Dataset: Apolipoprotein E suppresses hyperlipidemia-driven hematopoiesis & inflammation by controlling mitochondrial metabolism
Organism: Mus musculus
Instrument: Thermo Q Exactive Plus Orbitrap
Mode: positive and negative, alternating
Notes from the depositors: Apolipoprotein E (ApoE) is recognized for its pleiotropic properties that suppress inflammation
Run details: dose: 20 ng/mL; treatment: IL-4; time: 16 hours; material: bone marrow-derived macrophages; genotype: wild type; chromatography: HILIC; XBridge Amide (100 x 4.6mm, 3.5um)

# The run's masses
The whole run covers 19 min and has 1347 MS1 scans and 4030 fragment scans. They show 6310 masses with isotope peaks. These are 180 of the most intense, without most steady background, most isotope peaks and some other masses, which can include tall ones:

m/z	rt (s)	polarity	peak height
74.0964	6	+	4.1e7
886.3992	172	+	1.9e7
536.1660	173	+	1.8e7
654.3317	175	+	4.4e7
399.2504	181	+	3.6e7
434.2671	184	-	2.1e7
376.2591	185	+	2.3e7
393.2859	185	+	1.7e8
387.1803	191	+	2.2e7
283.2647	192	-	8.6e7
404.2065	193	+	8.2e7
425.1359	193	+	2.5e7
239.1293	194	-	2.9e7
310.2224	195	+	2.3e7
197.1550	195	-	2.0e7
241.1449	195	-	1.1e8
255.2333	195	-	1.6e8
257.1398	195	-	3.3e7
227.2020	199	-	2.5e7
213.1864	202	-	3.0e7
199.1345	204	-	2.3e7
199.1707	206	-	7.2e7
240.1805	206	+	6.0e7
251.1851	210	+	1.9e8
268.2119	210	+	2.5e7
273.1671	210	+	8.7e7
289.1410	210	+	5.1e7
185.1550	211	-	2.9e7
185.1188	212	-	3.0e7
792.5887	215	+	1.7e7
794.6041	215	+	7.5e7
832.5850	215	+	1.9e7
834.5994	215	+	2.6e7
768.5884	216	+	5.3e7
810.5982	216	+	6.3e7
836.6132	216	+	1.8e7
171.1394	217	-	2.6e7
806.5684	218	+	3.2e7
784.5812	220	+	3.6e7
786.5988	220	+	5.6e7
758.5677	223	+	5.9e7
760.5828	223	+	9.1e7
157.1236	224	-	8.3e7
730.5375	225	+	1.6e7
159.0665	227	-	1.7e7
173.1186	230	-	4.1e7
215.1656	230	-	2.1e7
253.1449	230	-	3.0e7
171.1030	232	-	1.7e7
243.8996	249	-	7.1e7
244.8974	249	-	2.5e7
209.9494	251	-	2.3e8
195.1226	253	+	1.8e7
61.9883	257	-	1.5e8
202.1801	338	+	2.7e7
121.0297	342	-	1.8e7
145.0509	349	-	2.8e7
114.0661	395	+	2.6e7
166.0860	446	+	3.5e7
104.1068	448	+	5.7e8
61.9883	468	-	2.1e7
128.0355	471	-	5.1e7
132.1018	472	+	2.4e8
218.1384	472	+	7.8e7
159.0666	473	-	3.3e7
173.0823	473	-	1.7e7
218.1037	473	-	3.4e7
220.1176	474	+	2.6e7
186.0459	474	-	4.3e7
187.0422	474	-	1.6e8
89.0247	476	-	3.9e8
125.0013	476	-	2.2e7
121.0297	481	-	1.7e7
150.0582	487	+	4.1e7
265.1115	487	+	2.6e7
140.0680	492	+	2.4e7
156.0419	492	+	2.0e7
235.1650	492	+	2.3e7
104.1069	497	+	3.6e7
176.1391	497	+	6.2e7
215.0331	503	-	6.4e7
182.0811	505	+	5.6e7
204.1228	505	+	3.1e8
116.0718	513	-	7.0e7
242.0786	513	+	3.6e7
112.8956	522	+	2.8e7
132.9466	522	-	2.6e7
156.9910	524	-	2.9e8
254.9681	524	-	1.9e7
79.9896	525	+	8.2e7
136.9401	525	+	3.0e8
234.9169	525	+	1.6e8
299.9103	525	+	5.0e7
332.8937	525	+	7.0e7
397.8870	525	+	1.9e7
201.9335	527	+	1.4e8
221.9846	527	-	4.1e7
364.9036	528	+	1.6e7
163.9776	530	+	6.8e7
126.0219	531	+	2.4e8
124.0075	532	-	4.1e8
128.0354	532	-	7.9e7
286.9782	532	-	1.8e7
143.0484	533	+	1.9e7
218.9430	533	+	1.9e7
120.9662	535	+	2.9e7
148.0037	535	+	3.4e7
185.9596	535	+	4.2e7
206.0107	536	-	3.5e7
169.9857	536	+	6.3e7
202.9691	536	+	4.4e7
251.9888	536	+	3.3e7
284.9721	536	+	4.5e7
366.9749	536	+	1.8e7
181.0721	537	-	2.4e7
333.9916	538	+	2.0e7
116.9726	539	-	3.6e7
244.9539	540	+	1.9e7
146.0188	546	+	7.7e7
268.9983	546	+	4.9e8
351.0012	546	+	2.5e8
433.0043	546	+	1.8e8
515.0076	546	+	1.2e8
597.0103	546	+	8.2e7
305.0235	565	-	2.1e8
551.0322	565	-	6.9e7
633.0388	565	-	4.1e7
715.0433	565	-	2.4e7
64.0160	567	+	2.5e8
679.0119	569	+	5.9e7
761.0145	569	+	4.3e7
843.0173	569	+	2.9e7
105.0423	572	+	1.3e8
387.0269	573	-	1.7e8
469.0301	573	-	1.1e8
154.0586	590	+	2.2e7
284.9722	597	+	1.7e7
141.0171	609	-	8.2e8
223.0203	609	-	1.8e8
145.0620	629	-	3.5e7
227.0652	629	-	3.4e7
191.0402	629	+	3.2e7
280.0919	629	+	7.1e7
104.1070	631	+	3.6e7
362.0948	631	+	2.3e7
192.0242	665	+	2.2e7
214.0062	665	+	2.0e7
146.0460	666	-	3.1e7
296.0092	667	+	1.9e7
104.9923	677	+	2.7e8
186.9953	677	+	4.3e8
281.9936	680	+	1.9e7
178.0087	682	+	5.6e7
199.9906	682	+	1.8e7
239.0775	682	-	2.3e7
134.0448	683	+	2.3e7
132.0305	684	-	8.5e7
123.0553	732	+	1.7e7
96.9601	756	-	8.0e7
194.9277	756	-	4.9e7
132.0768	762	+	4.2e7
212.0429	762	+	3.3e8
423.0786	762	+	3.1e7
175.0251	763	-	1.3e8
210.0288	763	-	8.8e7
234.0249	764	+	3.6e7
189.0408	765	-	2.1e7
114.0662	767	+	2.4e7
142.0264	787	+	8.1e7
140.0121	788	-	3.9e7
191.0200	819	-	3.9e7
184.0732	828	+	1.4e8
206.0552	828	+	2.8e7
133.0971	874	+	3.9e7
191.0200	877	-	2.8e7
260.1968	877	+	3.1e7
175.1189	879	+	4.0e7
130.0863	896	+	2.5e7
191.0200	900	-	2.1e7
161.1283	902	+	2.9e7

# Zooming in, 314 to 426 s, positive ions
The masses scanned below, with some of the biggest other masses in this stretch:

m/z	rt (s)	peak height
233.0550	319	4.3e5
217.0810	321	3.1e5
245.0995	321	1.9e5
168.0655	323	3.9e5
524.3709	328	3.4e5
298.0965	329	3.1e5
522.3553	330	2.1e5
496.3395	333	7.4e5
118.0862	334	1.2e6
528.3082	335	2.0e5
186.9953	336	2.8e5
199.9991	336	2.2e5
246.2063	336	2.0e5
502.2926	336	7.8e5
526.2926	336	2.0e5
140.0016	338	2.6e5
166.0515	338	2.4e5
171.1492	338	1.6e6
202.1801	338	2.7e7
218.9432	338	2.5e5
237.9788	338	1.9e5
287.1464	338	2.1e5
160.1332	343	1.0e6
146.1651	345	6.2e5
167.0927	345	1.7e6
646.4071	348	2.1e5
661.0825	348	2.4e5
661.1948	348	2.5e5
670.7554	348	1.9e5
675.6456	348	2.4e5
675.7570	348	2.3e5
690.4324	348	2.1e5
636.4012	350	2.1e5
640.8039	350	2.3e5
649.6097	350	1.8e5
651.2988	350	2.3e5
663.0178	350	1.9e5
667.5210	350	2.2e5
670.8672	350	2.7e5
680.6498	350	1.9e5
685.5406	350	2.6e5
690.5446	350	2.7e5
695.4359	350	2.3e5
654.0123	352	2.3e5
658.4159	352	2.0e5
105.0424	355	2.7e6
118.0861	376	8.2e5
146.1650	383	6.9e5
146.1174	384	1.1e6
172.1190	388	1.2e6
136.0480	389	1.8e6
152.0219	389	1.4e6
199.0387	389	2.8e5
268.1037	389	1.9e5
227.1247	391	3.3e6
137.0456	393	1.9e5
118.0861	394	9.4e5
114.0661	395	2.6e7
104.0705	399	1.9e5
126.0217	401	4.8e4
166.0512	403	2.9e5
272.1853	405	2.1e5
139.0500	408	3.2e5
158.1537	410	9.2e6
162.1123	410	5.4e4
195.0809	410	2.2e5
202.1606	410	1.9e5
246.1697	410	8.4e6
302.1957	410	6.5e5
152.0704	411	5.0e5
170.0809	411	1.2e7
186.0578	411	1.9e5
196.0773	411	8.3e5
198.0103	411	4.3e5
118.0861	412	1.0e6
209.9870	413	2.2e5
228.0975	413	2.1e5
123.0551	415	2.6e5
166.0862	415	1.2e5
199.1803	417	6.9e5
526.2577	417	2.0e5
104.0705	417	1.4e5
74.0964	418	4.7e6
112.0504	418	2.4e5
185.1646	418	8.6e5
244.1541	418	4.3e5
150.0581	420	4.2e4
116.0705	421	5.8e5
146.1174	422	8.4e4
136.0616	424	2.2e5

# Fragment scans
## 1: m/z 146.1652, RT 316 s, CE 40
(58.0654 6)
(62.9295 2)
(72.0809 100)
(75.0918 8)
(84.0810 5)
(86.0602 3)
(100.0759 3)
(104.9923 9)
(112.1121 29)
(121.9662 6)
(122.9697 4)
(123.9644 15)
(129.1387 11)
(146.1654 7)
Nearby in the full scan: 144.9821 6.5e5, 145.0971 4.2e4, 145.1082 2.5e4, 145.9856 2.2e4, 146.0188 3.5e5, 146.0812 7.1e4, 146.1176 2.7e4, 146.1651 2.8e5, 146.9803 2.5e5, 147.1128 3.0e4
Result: [M+H]+ of spermidine (C7H19N3); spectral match. NCCCCNCCCN. Compound class: Organic nitrogen compounds > Organonitrogen compounds.
Peak formulas, by exact mass:
58.0654: C3H8N+ loss of C4H12N2
72.0809: C4H10N+ (*CCCCN)
75.0918: C3H11N2+ loss of C4H9N
129.1387: C7H17N2+ loss of NH3
146.1654: precursor

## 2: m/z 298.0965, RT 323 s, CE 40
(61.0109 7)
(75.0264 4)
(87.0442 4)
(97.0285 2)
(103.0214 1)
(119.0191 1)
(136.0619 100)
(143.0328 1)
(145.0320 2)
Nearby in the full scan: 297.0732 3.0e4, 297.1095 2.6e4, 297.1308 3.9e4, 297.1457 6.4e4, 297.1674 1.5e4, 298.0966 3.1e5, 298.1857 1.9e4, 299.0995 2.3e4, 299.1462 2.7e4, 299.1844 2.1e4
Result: C11H15N5O3S, seen as [M+H]+. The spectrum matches 5'-methylthioadenosine, CSCC1OC(n2cnc3c(N)ncnc32)C(O)C1O (MSI level 2).
Peak formulas, by exact mass:
61.0109: C2H5S+
75.0264: C3H7S+
97.0285: C5H5O2+
136.0619: C5H6N5+ protonated adenine
145.0320: C6H9O2S+

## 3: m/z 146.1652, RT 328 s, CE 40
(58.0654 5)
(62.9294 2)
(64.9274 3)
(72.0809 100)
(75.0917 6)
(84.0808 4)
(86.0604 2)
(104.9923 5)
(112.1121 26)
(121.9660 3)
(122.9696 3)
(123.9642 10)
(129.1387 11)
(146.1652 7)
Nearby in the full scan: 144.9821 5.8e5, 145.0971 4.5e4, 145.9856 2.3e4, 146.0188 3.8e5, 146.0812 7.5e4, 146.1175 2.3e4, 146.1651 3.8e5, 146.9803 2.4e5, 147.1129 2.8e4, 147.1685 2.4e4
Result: C7H19N3, seen as [M+H]+. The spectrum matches spermidine, NCCCCNCCCN (MSI level 2). Compound class: Organic nitrogen compounds > Organonitrogen compounds.
Peak formulas, by exact mass:
58.0654: C3H8N+ loss of C4H12N2
72.0809: C4H10N+ (*CCCCN)
75.0917: C3H11N2+ loss of C4H9N
129.1387: C7H17N2+ loss of NH3
146.1652: precursor

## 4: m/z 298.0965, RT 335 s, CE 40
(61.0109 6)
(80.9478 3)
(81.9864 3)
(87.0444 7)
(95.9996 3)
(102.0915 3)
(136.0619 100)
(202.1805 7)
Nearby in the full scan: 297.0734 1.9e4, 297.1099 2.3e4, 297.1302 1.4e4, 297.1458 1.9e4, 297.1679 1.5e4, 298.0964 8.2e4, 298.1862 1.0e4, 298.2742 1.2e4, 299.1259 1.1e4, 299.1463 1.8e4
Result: Best structure, with high confidence: 5'-methylthioadenosine, CSCC1OC(n2cnc3c(N)ncnc32)C(O)C1O (C11H15N5O3S, [M+H]+). (p = 0.93).
Chance of each structure for C11H15N5O3S [M+H]+:
5'-methylthioadenosine, CSCC1OC(n2cnc3c(N)ncnc32)C(O)C1O: 0.93
other: 0.07
Peak formulas, by exact mass:
61.0109: C2H5S+
87.0444: C4H7O2+
136.0619: C5H6N5+ protonated adenine

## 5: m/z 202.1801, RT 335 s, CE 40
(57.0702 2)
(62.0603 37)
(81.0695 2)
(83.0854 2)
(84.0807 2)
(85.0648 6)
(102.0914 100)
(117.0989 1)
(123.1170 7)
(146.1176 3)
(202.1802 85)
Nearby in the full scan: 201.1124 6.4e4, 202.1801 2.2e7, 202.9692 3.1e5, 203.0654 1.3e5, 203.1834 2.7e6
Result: Putatively 4-Hydroxy-1-(2-hydroxyethyl)-2,2,6,6-tetramethylpiperidine (C11H23NO2, [M+H]+): CC1(C)CC(O)CC(C)(C)N1CCO.
Peak formulas, by exact mass:
62.0603: C2H8NO+
81.0695: C6H9+
83.0854: C6H11+
84.0807: C5H10N+ tetrahydropyridinium (piperidine type)
85.0648: C5H9O+
102.0914: C5H12NO+
123.1170: C9H15+
146.1176: C7H16NO2+ loss of C4H8
202.1802: precursor

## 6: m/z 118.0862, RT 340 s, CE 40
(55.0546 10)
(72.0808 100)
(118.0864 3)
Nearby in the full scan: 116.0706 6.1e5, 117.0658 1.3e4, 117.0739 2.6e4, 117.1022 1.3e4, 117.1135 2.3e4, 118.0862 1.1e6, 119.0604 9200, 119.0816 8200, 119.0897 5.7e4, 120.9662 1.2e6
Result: Ion formula C5H12NO2+; adduct and structure open. (p = 1.00).
Peak formulas, by exact mass:
55.0546: C4H7+ loss of CH5NO2
72.0808: C4H10N+ loss of CH2O2
118.0864: precursor

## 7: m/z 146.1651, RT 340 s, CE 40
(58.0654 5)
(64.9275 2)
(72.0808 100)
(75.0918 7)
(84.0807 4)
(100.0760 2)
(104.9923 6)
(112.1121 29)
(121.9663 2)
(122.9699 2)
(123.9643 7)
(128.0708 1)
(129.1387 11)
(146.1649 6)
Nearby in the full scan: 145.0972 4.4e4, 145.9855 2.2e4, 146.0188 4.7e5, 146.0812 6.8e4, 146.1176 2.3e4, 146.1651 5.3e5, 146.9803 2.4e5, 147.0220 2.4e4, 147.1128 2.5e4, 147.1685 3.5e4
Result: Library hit: spermidine; C7H19N3; [M+H]+; NCCCCNCCCN.
Peak formulas, by exact mass:
58.0654: C3H8N+ loss of C4H12N2
72.0808: C4H10N+ (*CCCCN)
75.0918: C3H11N2+ loss of C4H9N
129.1387: C7H17N2+ loss of NH3
146.1649: precursor

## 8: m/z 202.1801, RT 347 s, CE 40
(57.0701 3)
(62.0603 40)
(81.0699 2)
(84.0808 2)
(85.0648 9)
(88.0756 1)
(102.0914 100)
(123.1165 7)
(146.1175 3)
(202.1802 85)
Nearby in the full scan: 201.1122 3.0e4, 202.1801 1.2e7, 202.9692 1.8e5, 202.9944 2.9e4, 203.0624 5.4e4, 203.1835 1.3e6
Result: Level 2: 4-Hydroxy-1-(2-hydroxyethyl)-2,2,6,6-tetramethylpiperidine | C11H23NO2 | [M+H]+ | CC1(C)CC(O)CC(C)(C)N1CCO.
Peak formulas, by exact mass:
62.0603: C2H8NO+
81.0699: C6H9+
84.0808: C5H10N+ tetrahydropyridinium (piperidine type)
85.0648: C5H9O+
88.0756: C4H10NO+
102.0914: C5H12NO+
123.1165: C9H15+
146.1175: C7H16NO2+ loss of C4H8
202.1802: precursor

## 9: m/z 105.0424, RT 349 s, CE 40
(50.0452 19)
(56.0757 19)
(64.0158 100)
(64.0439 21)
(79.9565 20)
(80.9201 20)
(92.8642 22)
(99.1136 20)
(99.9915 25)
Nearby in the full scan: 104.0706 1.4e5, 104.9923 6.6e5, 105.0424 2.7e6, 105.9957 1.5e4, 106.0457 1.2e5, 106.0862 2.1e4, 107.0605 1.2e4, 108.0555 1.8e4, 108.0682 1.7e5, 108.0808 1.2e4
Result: Ion formula probably C4H6N2Na+. Much of the strong signal is not assigned to this ion.

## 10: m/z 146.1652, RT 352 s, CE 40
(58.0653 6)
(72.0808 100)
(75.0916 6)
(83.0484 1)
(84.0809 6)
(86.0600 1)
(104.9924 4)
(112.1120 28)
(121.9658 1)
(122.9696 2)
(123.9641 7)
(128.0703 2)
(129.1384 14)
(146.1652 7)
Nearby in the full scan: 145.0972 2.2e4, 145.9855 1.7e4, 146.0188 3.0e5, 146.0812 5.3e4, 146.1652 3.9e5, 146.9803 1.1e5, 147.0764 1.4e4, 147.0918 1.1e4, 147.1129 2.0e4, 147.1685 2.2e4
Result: Putatively spermidine (C7H19N3, [M+H]+): NCCCNCCCCN. Belongs to Organonitrogen compounds.
Peak formulas, by exact mass:
58.0653: C3H8N+ loss of C4H12N2
72.0808: C4H10N+ (*CCCCN)
75.0916: C3H11N2+ loss of C4H9N
129.1384: C7H17N2+ loss of NH3
146.1652: precursor

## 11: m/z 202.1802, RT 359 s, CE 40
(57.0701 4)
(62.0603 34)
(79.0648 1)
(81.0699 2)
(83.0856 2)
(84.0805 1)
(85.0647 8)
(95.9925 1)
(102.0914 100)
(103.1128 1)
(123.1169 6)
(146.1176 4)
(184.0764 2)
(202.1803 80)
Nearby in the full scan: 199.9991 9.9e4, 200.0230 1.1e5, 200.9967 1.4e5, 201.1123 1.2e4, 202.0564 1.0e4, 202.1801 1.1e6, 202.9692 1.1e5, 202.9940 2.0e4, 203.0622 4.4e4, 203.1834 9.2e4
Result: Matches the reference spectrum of 4-Hydroxy-1-(2-hydroxyethyl)-2,2,6,6-tetramethylpiperidine. Formula C11H23NO2, ion [M+H]+, structure CC1(C)CC(O)CC(C)(C)N1CCO.
Peak formulas, by exact mass:
62.0603: C2H8NO+
81.0699: C6H9+
83.0856: C6H11+
84.0805: C5H10N+ tetrahydropyridinium (piperidine type)
85.0647: C5H9O+
102.0914: C5H12NO+
123.1169: C9H15+
146.1176: C7H16NO2+ loss of C4H8
202.1803: precursor

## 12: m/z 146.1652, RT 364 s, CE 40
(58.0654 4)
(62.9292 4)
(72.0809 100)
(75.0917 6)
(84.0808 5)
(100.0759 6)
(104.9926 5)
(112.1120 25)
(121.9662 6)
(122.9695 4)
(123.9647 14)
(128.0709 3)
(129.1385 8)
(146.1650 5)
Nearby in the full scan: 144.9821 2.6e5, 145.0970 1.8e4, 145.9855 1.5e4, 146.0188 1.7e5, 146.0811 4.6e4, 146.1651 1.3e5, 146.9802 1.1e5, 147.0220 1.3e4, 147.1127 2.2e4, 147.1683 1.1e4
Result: spermidine, C7H19N3, [M+H]+, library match (level 2). SMILES NCCCCNCCCN. Class: Organic nitrogen compounds / Organonitrogen compounds.
Peak formulas, by exact mass:
58.0654: C3H8N+ loss of C4H12N2
72.0809: C4H10N+ (*CCCCN)
75.0917: C3H11N2+ loss of C4H9N
129.1385: C7H17N2+ loss of NH3
146.1650: precursor

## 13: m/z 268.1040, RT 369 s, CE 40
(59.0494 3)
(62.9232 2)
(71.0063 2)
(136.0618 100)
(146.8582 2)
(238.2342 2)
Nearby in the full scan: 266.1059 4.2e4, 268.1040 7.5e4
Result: Ion formula C10H14N5O4+; adduct and structure open. (p = 0.99).
Chance of each structure for C10H13N5O4 [M+H]+:
Adenosine, Nc1ncnc2c1ncn2C1OC(CO)C(O)C1O: 0.24
2-(hydroxymethyl)-5-(2-imino-1H-purin-9-yl)oxolane-3,4-diol, N=c1nc2c(c[nH]1)ncn2C1OC(CO)C(O)C1O: 0.06
Nc1nncc2c1ncn2C1OC(CO)C(O)C1O: 0.03
other: 0.67
Peak formulas, by exact mass:
136.0618: C5H6N5+

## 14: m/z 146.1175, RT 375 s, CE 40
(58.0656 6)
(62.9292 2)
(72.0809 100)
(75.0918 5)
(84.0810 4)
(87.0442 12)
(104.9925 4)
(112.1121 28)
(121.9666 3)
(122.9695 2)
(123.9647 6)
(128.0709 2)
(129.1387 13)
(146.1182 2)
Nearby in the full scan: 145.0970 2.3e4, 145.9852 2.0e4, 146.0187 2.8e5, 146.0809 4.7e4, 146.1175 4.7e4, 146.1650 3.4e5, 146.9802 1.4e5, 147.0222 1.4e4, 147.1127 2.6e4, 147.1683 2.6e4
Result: Ion formula C7H16NO2+; adduct and structure open. (p = 1.00). Class: Carboxylic acids and derivatives.
Peak formulas, by exact mass:
58.0656: C3H8N+ loss of C4H8O2
72.0809: C4H10N+ loss of C3H6O2
87.0442: C4H7O2+ loss of C3H9N
146.1182: precursor

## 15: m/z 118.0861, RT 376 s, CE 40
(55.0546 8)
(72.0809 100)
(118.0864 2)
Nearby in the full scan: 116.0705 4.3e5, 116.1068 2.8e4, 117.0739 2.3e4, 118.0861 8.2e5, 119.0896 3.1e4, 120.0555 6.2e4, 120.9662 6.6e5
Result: Ion formula C5H12NO2+; adduct and structure open. (p = 1.00). Class: Carboxylic acids and derivatives.
Peak formulas, by exact mass:
55.0546: C4H7+ loss of CH5NO2
72.0809: C4H10N+ loss of CH2O2
118.0864: precursor

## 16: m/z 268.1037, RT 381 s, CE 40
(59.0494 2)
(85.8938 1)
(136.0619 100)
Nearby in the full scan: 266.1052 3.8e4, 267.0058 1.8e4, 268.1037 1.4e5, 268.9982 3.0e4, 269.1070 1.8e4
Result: Ion formula C10H14N5O4+; adduct and structure open. (p = 0.99).
Chance of each structure for C10H13N5O4 [M+H]+:
Adenosine, Nc1ncnc2c1ncn2C1OC(CO)C(O)C1O: 0.27
2-(hydroxymethyl)-5-(2-imino-1H-purin-9-yl)oxolane-3,4-diol, N=c1nc2c(c[nH]1)ncn2C1OC(CO)C(O)C1O: 0.05
other: 0.68
Peak formulas, by exact mass:
136.0619: C5H6N5+

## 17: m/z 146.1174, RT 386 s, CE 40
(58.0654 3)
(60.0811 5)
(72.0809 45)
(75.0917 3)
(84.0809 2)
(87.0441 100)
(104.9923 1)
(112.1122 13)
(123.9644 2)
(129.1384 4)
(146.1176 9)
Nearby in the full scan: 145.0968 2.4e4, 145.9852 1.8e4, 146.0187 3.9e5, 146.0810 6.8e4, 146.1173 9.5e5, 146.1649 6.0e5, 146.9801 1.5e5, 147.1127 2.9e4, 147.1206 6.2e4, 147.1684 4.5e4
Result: Ion formula C7H16NO2+; adduct and structure open. (p = 1.00).
Peak formulas, by exact mass:
60.0811: C3H10N+ loss of C4H6O2
72.0809: C4H10N+ loss of C3H6O2
87.0441: C4H7O2+ loss of C3H9N
146.1176: precursor

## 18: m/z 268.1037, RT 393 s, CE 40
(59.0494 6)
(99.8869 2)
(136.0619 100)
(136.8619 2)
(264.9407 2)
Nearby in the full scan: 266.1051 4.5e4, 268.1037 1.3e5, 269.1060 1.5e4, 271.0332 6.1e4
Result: Ion formula C10H14N5O4+; adduct and structure open. (p = 1.00).
Chance of each structure for C10H13N5O4 [M+H]+:
Adenosine, Nc1ncnc2c1ncn2C1OC(CO)C(O)C1O: 0.27
2-(hydroxymethyl)-5-(2-imino-1H-purin-9-yl)oxolane-3,4-diol, N=c1nc2c(c[nH]1)ncn2C1OC(CO)C(O)C1O: 0.06
other: 0.67
Peak formulas, by exact mass:
59.0494: C3H7O+
136.0619: C5H6N5+

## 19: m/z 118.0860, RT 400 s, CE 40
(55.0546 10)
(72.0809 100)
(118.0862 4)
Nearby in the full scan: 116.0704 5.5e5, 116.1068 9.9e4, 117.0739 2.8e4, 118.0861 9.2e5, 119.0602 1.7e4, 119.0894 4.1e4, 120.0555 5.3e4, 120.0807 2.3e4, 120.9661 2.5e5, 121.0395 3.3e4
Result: Ion formula C5H12NO2+; adduct and structure open. (p = 1.00). Class: Carboxylic acids and derivatives.
Peak formulas, by exact mass:
55.0546: C4H7+ loss of CH5NO2
72.0809: C4H10N+ loss of CH2O2
118.0862: precursor

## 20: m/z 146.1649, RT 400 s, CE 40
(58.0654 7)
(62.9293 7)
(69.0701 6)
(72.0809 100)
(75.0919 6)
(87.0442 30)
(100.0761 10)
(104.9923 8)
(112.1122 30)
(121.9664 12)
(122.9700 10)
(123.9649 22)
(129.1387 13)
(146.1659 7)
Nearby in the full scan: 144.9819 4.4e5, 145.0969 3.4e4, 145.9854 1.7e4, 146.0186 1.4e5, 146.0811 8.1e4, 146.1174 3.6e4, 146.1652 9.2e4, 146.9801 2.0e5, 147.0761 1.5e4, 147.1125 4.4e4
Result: [M+H]+ of C7H19N3: spermidine, NCCCCNCCCN, or an isomer much like it. (p = 0.90). Class: Organonitrogen compounds.
Chance of each structure for C7H19N3 [M+H]+:
spermidine, NCCCCNCCCN: 0.49
other: 0.51
Peak formulas, by exact mass:
58.0654: C3H8N+ loss of C4H12N2
69.0701: C5H9+
72.0809: C4H10N+ loss of C3H10N2
75.0919: C3H11N2+ loss of C4H9N
129.1387: C7H17N2+ loss of NH3
146.1659: precursor

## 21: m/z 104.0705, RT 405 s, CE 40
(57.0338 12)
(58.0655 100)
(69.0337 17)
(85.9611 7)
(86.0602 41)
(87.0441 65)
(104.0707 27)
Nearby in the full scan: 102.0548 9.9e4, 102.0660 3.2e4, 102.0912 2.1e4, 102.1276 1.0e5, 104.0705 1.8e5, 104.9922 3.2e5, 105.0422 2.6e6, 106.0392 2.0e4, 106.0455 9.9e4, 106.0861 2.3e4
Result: C4H10NO2+; most likely C4H9NO2 as [M+H]+. No structure assigned. (p = 0.98).
Chance of each structure for C4H9NO2 [M+H]+:
gamma-Aminobutyric acid, NCCCC(=O)O: 0.21
other: 0.79
Peak formulas, by exact mass:
57.0338: C3H5O+ loss of CH5NO
58.0655: C3H8N+ loss of CH2O2
69.0337: C4H5O+ loss of H2O + NH3
86.0602: C4H8NO+ loss of H2O
87.0441: C4H7O2+ loss of NH3
104.0707: precursor

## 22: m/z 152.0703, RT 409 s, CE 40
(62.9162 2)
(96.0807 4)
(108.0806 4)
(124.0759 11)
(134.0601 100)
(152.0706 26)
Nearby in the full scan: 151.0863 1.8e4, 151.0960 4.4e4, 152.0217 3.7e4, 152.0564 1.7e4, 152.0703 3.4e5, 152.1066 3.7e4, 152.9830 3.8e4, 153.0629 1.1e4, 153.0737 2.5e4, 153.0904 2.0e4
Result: Ion formula C8H10NO2+; adduct and structure open. (p = 1.00).
Peak formulas, by exact mass:
108.0806: C7H10N+ loss of CO2
124.0759: C7H10NO+ loss of CO
134.0601: C8H8NO+ loss of H2O
152.0706: precursor

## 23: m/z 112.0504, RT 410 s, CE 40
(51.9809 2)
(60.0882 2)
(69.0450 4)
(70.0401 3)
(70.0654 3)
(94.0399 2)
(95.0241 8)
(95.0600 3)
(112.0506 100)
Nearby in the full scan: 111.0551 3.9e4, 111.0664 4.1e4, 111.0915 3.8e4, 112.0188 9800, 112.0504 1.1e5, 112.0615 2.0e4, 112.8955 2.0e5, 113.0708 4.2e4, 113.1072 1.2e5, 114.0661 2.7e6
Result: C4H6N3O+; most likely C4H5N3O as [M+H]+. No structure assigned. (p = 0.97). Class: Diazines.
Chance of each structure for C4H5N3O [M+H]+:
Cytosine, N=c1ccnc(O)[nH]1: 0.36
Isocytosine, Nc1nc(=O)cc[nH]1: 0.15
other: 0.49
Peak formulas, by exact mass:
69.0450: C3H5N2+ loss of HNCO
94.0399: C4H4N3+ loss of H2O
95.0241: C4H3N2O+ loss of NH3
112.0506: precursor

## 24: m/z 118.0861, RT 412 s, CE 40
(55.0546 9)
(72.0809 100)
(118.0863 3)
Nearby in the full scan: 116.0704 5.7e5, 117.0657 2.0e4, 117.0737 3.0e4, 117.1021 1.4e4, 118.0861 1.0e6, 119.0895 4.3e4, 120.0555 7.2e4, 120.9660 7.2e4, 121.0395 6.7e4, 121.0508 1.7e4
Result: Ion formula C5H12NO2+; adduct and structure open. (p = 1.00).
Peak formulas, by exact mass:
55.0546: C4H7+ loss of CH5NO2
72.0809: C4H10N+ loss of CH2O2
118.0863: precursor

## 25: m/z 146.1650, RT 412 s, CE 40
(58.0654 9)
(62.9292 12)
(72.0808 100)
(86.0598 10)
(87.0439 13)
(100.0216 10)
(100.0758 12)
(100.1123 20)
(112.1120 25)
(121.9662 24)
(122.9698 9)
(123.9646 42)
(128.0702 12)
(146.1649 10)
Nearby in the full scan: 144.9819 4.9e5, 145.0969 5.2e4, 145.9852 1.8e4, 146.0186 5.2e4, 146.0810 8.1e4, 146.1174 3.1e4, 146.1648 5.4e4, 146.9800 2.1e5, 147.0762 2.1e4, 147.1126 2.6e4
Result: [M+H]+ of C7H19N3; probably spermidine, NCCCCNCCCN or a near isomer. The spectrum may be mixed.

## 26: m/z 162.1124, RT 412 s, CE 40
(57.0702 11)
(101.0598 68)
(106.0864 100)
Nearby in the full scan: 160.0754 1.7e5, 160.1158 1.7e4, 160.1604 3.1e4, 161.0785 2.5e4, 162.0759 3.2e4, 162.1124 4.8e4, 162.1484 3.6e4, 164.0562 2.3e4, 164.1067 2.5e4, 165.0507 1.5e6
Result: Ion formula C7H16NO3+; adduct and structure open. (p = 0.97).
Peak formulas, by exact mass:
57.0702: C4H9+
101.0598: C5H9O2+ loss of C2H7NO
106.0864: C4H12NO2+ loss of C3H4O

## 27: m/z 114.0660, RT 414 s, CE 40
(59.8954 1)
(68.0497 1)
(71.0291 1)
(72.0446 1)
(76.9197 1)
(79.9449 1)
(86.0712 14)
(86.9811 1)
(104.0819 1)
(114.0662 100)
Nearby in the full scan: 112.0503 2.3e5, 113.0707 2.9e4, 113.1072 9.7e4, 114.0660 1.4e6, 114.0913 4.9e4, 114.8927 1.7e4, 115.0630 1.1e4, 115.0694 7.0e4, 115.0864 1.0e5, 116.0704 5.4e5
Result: [M+H]+ of C4H7N3O; best candidate, uncertain: Creatinine, CN1CC(=O)NC1=N. (p = 0.63).
Chance of each structure:
Creatinine, CN1CC(=O)NC1=N as [M+H]+: 0.63
Creatine, CN(CC(=O)O)C(=N)N as [M+H-H2O]+: 0.03
other: 0.34
Peak formulas, by exact mass:
72.0446: C3H6NO+ loss of CH2N2
86.0712: C3H8N3+ loss of CO
114.0662: precursor

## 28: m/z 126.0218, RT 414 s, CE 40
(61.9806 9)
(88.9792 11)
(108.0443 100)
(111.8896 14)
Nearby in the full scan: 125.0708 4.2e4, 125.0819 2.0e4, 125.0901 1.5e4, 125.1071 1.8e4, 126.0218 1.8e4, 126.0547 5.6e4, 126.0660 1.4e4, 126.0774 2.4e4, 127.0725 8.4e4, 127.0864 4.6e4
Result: Ion formula probably C2H8NO3S+. The spectrum may be mixed.

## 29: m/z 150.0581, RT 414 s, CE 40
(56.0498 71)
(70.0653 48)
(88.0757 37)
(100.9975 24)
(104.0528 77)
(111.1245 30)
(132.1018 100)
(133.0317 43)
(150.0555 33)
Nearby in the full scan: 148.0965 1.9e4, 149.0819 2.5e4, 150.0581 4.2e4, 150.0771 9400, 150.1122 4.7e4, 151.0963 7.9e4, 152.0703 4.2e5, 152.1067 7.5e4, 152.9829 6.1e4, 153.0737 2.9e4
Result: [M+H]+ of C5H11NO2S, probably Methionine, CSCCC(N)C(=O)O. (p = 0.81) Class: Carboxylic acids and derivatives. The spectrum may be mixed.
Chance of each structure for C5H11NO2S [M+H]+:
Methionine, CSCCC(N)C(=O)O: 0.81
other: 0.19
Peak formulas, by exact mass:
56.0498: C3H6N+ loss of C2H6O2S
70.0653: C4H8N+ loss of CH4O2S
88.0757: C4H10NO+ loss of CH2OS
104.0528: C4H10NS+ loss of CH2O2
133.0317: C5H9O2S+ loss of NH3

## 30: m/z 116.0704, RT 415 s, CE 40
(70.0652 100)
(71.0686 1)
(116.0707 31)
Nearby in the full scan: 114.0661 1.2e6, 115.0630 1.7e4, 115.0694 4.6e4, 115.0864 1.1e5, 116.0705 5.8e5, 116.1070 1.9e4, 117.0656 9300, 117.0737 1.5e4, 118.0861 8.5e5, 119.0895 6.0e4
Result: Best structure, with high confidence: Proline, O=C(O)C1CCCN1 (C5H9NO2, [M+H]+). (p = 0.92). Class: Carboxylic acids and derivatives.
Chance of each structure for C5H9NO2 [M+H]+:
Proline, O=C(O)C1CCCN1: 0.92
other: 0.08
Peak formulas, by exact mass:
70.0652: C4H8N+ pyrrolinium (proline/pyrrolidine immonium)
116.0707: precursor

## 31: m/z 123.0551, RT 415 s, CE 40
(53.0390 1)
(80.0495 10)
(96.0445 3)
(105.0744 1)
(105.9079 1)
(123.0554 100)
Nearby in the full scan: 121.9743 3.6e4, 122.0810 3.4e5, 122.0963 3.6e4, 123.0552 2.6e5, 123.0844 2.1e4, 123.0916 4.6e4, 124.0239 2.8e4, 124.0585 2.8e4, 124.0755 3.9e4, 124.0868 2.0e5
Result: C6H7N2O+; most likely C6H6N2O as [M+H]+. No structure assigned. (p = 0.90).
Chance of each structure for C6H6N2O [M+H]+:
Nicotinamide, NC(=O)c1cccnc1: 0.48
Isonicotinamide, NC(=O)c1ccncc1: 0.27
other: 0.25
Peak formulas, by exact mass:
53.0390: C4H5+ loss of C2H2N2O
80.0495: C5H6N+ loss of HNCO
96.0445: C5H6NO+ loss of HCN
123.0554: precursor

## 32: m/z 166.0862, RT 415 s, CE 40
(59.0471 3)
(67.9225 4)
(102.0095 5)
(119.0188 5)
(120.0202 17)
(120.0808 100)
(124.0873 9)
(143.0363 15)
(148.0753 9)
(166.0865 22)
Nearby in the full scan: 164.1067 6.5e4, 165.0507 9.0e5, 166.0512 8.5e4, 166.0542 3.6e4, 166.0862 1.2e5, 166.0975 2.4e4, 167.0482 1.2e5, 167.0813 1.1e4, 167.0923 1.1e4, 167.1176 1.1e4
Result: [M+H]+ of C9H11NO2; probably Phenylalanine, NC(Cc1ccccc1)C(=O)O or a near isomer. (p = 0.71) The spectrum may be mixed.
Chance of each structure for C9H11NO2 [M+H]+:
Phenylalanine, NC(Cc1ccccc1)C(=O)O: 0.45
other: 0.55
Peak formulas, by exact mass:
120.0202: C7H4O2+•
120.0808: C8H10N+ loss of CH2O2
148.0753: C9H10NO+ loss of H2O
166.0865: precursor

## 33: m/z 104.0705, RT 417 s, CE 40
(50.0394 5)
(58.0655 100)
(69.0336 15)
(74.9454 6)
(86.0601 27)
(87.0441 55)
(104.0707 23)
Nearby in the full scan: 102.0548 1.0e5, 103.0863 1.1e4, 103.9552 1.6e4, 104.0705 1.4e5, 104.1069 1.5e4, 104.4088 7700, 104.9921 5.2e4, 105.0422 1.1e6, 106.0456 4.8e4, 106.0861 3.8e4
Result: C4H10NO2+; most likely C4H9NO2 as [M+H]+. No structure assigned. (p = 0.99).
Chance of each structure for C4H9NO2 [M+H]+:
gamma-Aminobutyric acid, NCCCC(=O)O: 0.21
other: 0.79
Peak formulas, by exact mass:
58.0655: C3H8N+ loss of CH2O2
69.0336: C4H5O+ loss of H2O + NH3
86.0601: C4H8NO+ loss of H2O
87.0441: C4H7O2+ loss of NH3
104.0707: precursor

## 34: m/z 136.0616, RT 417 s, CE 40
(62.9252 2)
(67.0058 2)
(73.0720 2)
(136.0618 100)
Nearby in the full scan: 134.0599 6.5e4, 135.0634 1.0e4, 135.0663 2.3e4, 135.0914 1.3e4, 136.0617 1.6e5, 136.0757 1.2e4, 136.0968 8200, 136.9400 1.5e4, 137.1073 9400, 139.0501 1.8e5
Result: Ion formula probably C5H6N5+.

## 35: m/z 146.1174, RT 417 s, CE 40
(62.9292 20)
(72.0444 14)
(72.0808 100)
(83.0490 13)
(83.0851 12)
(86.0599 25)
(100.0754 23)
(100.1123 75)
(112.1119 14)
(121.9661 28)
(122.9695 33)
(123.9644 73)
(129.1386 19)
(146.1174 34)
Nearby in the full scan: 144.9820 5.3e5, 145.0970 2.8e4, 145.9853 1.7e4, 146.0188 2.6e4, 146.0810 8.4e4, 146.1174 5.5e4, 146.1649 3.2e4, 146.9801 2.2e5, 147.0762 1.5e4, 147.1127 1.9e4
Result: Ion formula C7H16NO2+; adduct and structure open. (p = 1.00).
Peak formulas, by exact mass:
72.0444: C3H6NO+ loss of C4H10O
72.0808: C4H10N+ loss of C3H6O2
83.0490: C5H7O+
83.0851: C6H11+ loss of CH5NO2
86.0599: C4H8NO+ loss of C3H8O
100.0754: C5H10NO+ loss of C2H6O
100.1123: C6H14N+ loss of CH2O2
146.1174: precursor

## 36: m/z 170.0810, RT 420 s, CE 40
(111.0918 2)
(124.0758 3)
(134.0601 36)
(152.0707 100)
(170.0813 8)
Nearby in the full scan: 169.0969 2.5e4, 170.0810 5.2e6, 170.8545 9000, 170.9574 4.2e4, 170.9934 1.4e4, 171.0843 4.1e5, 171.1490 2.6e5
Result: [M+H]+ of C8H11NO3; probably pyridoxine, Cc1ncc(CO)c(CO)c1O or a near isomer. (p = 0.85). Class: Pyridines and derivatives.
Chance of each structure for C8H11NO3 [M+H]+:
pyridoxine, Cc1ncc(CO)c(CO)c1O: 0.46
other: 0.54
Peak formulas, by exact mass:
134.0601: C8H8NO+ loss of 2 H2O
152.0707: C8H10NO2+ loss of H2O
170.0813: precursor

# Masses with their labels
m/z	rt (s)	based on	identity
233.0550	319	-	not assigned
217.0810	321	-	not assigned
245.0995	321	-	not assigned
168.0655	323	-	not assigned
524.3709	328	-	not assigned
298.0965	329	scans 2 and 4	putatively 5'-methylthioadenosine, C11H15N5O3S [M+H]+
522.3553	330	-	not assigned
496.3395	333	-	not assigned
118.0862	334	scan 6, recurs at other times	C5H12NO2+ (perhaps background, or a peak's tail)
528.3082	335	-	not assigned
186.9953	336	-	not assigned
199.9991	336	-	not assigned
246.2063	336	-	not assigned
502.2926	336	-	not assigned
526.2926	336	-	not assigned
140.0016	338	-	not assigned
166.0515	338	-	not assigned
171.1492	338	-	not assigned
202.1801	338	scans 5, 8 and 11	putatively 4-Hydroxy-1-(2-hydroxyethyl)-2,2,6,6-tetramethylpiperidine, C11H23NO2 [M+H]+, usually a lab contaminant
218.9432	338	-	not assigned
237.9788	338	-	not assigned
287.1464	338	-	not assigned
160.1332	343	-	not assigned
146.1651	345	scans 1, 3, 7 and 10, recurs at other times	putatively spermidine, C7H19N3 [M+H]+ (perhaps background, or a peak's tail)
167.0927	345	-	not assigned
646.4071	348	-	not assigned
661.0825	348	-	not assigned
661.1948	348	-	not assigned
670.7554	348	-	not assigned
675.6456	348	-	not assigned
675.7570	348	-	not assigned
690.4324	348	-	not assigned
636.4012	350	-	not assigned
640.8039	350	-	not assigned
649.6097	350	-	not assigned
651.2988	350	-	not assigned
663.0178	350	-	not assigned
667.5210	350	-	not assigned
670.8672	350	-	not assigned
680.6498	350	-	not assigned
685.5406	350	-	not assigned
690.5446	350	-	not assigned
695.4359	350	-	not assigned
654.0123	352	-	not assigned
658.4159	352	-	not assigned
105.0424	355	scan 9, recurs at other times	tentatively C4H6N2Na+ (the spectrum may be mixed) (perhaps background, or a peak's tail)
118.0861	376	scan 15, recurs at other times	C5H12NO2+ (perhaps background, or a peak's tail)
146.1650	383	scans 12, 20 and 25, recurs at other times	putatively spermidine, C7H19N3 [M+H]+ (perhaps background, or a peak's tail)
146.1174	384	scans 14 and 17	C7H16NO2+
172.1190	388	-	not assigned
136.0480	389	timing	probably [M+Na]+ of the molecule that gives 114.0661 (tentatively Creatinine)
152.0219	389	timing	probably [M+K]+ of the molecule that gives 114.0661 (tentatively Creatinine)
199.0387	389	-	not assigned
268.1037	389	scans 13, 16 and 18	C10H14N5O4+
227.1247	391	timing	probably [2M+H]+ of the molecule that gives 114.0661 (tentatively Creatinine)
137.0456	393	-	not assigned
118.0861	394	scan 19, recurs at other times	C5H12NO2+ (perhaps background, or a peak's tail)
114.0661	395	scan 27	tentatively Creatinine, C4H7N3O [M+H]+
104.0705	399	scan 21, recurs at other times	probably C4H9NO2 [M+H]+ (perhaps background, or a peak's tail)
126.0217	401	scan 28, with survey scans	probably an isotope peak of 124.0238, and not the ion that its scan alone suggests
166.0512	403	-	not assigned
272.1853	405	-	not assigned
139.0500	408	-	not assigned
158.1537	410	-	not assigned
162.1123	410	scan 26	C7H16NO3+
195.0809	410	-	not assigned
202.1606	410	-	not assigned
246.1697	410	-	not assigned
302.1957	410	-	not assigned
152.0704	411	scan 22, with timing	probably [M+H-H2O]+ of the molecule that gives 170.0809 (likely pyridoxine or an isomer)
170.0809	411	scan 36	likely pyridoxine or an isomer, C8H11NO3 [M+H]+
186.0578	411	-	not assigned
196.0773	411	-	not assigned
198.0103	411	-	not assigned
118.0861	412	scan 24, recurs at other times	C5H12NO2+ (perhaps background, or a peak's tail)
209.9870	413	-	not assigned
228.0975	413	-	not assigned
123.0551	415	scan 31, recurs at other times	probably C6H6N2O [M+H]+ (perhaps background, or a peak's tail)
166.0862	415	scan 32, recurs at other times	likely Phenylalanine or an isomer, C9H11NO2 [M+H]+ (the spectrum may be mixed) (perhaps background, or a peak's tail)
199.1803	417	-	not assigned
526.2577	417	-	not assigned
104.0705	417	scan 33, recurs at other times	probably C4H9NO2 [M+H]+ (perhaps background, or a peak's tail)
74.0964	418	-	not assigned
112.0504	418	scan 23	probably C4H5N3O [M+H]+
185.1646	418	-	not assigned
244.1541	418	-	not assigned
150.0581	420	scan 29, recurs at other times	likely Methionine, C5H11NO2S [M+H]+ (the spectrum may be mixed) (perhaps background, or a peak's tail)
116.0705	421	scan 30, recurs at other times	Proline, C5H9NO2 [M+H]+ (perhaps background, or a peak's tail)
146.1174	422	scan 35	C7H16NO2+
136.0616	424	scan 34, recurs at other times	tentatively C5H6N5+ (perhaps background, or a peak's tail)

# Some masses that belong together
- At 395 s, 4 masses probably come from one molecule, tentatively Creatinine (C4H7N3O): 114.0661 [M+H]+, 136.0480 [M+Na]+, 152.0219 [M+K]+ and 227.1247 [2M+H]+.
- At 411 s, 2 masses probably come from one molecule, likely pyridoxine or an isomer (C8H11NO3): 170.0809 [M+H]+ and 152.0704 [M+H-H2O]+.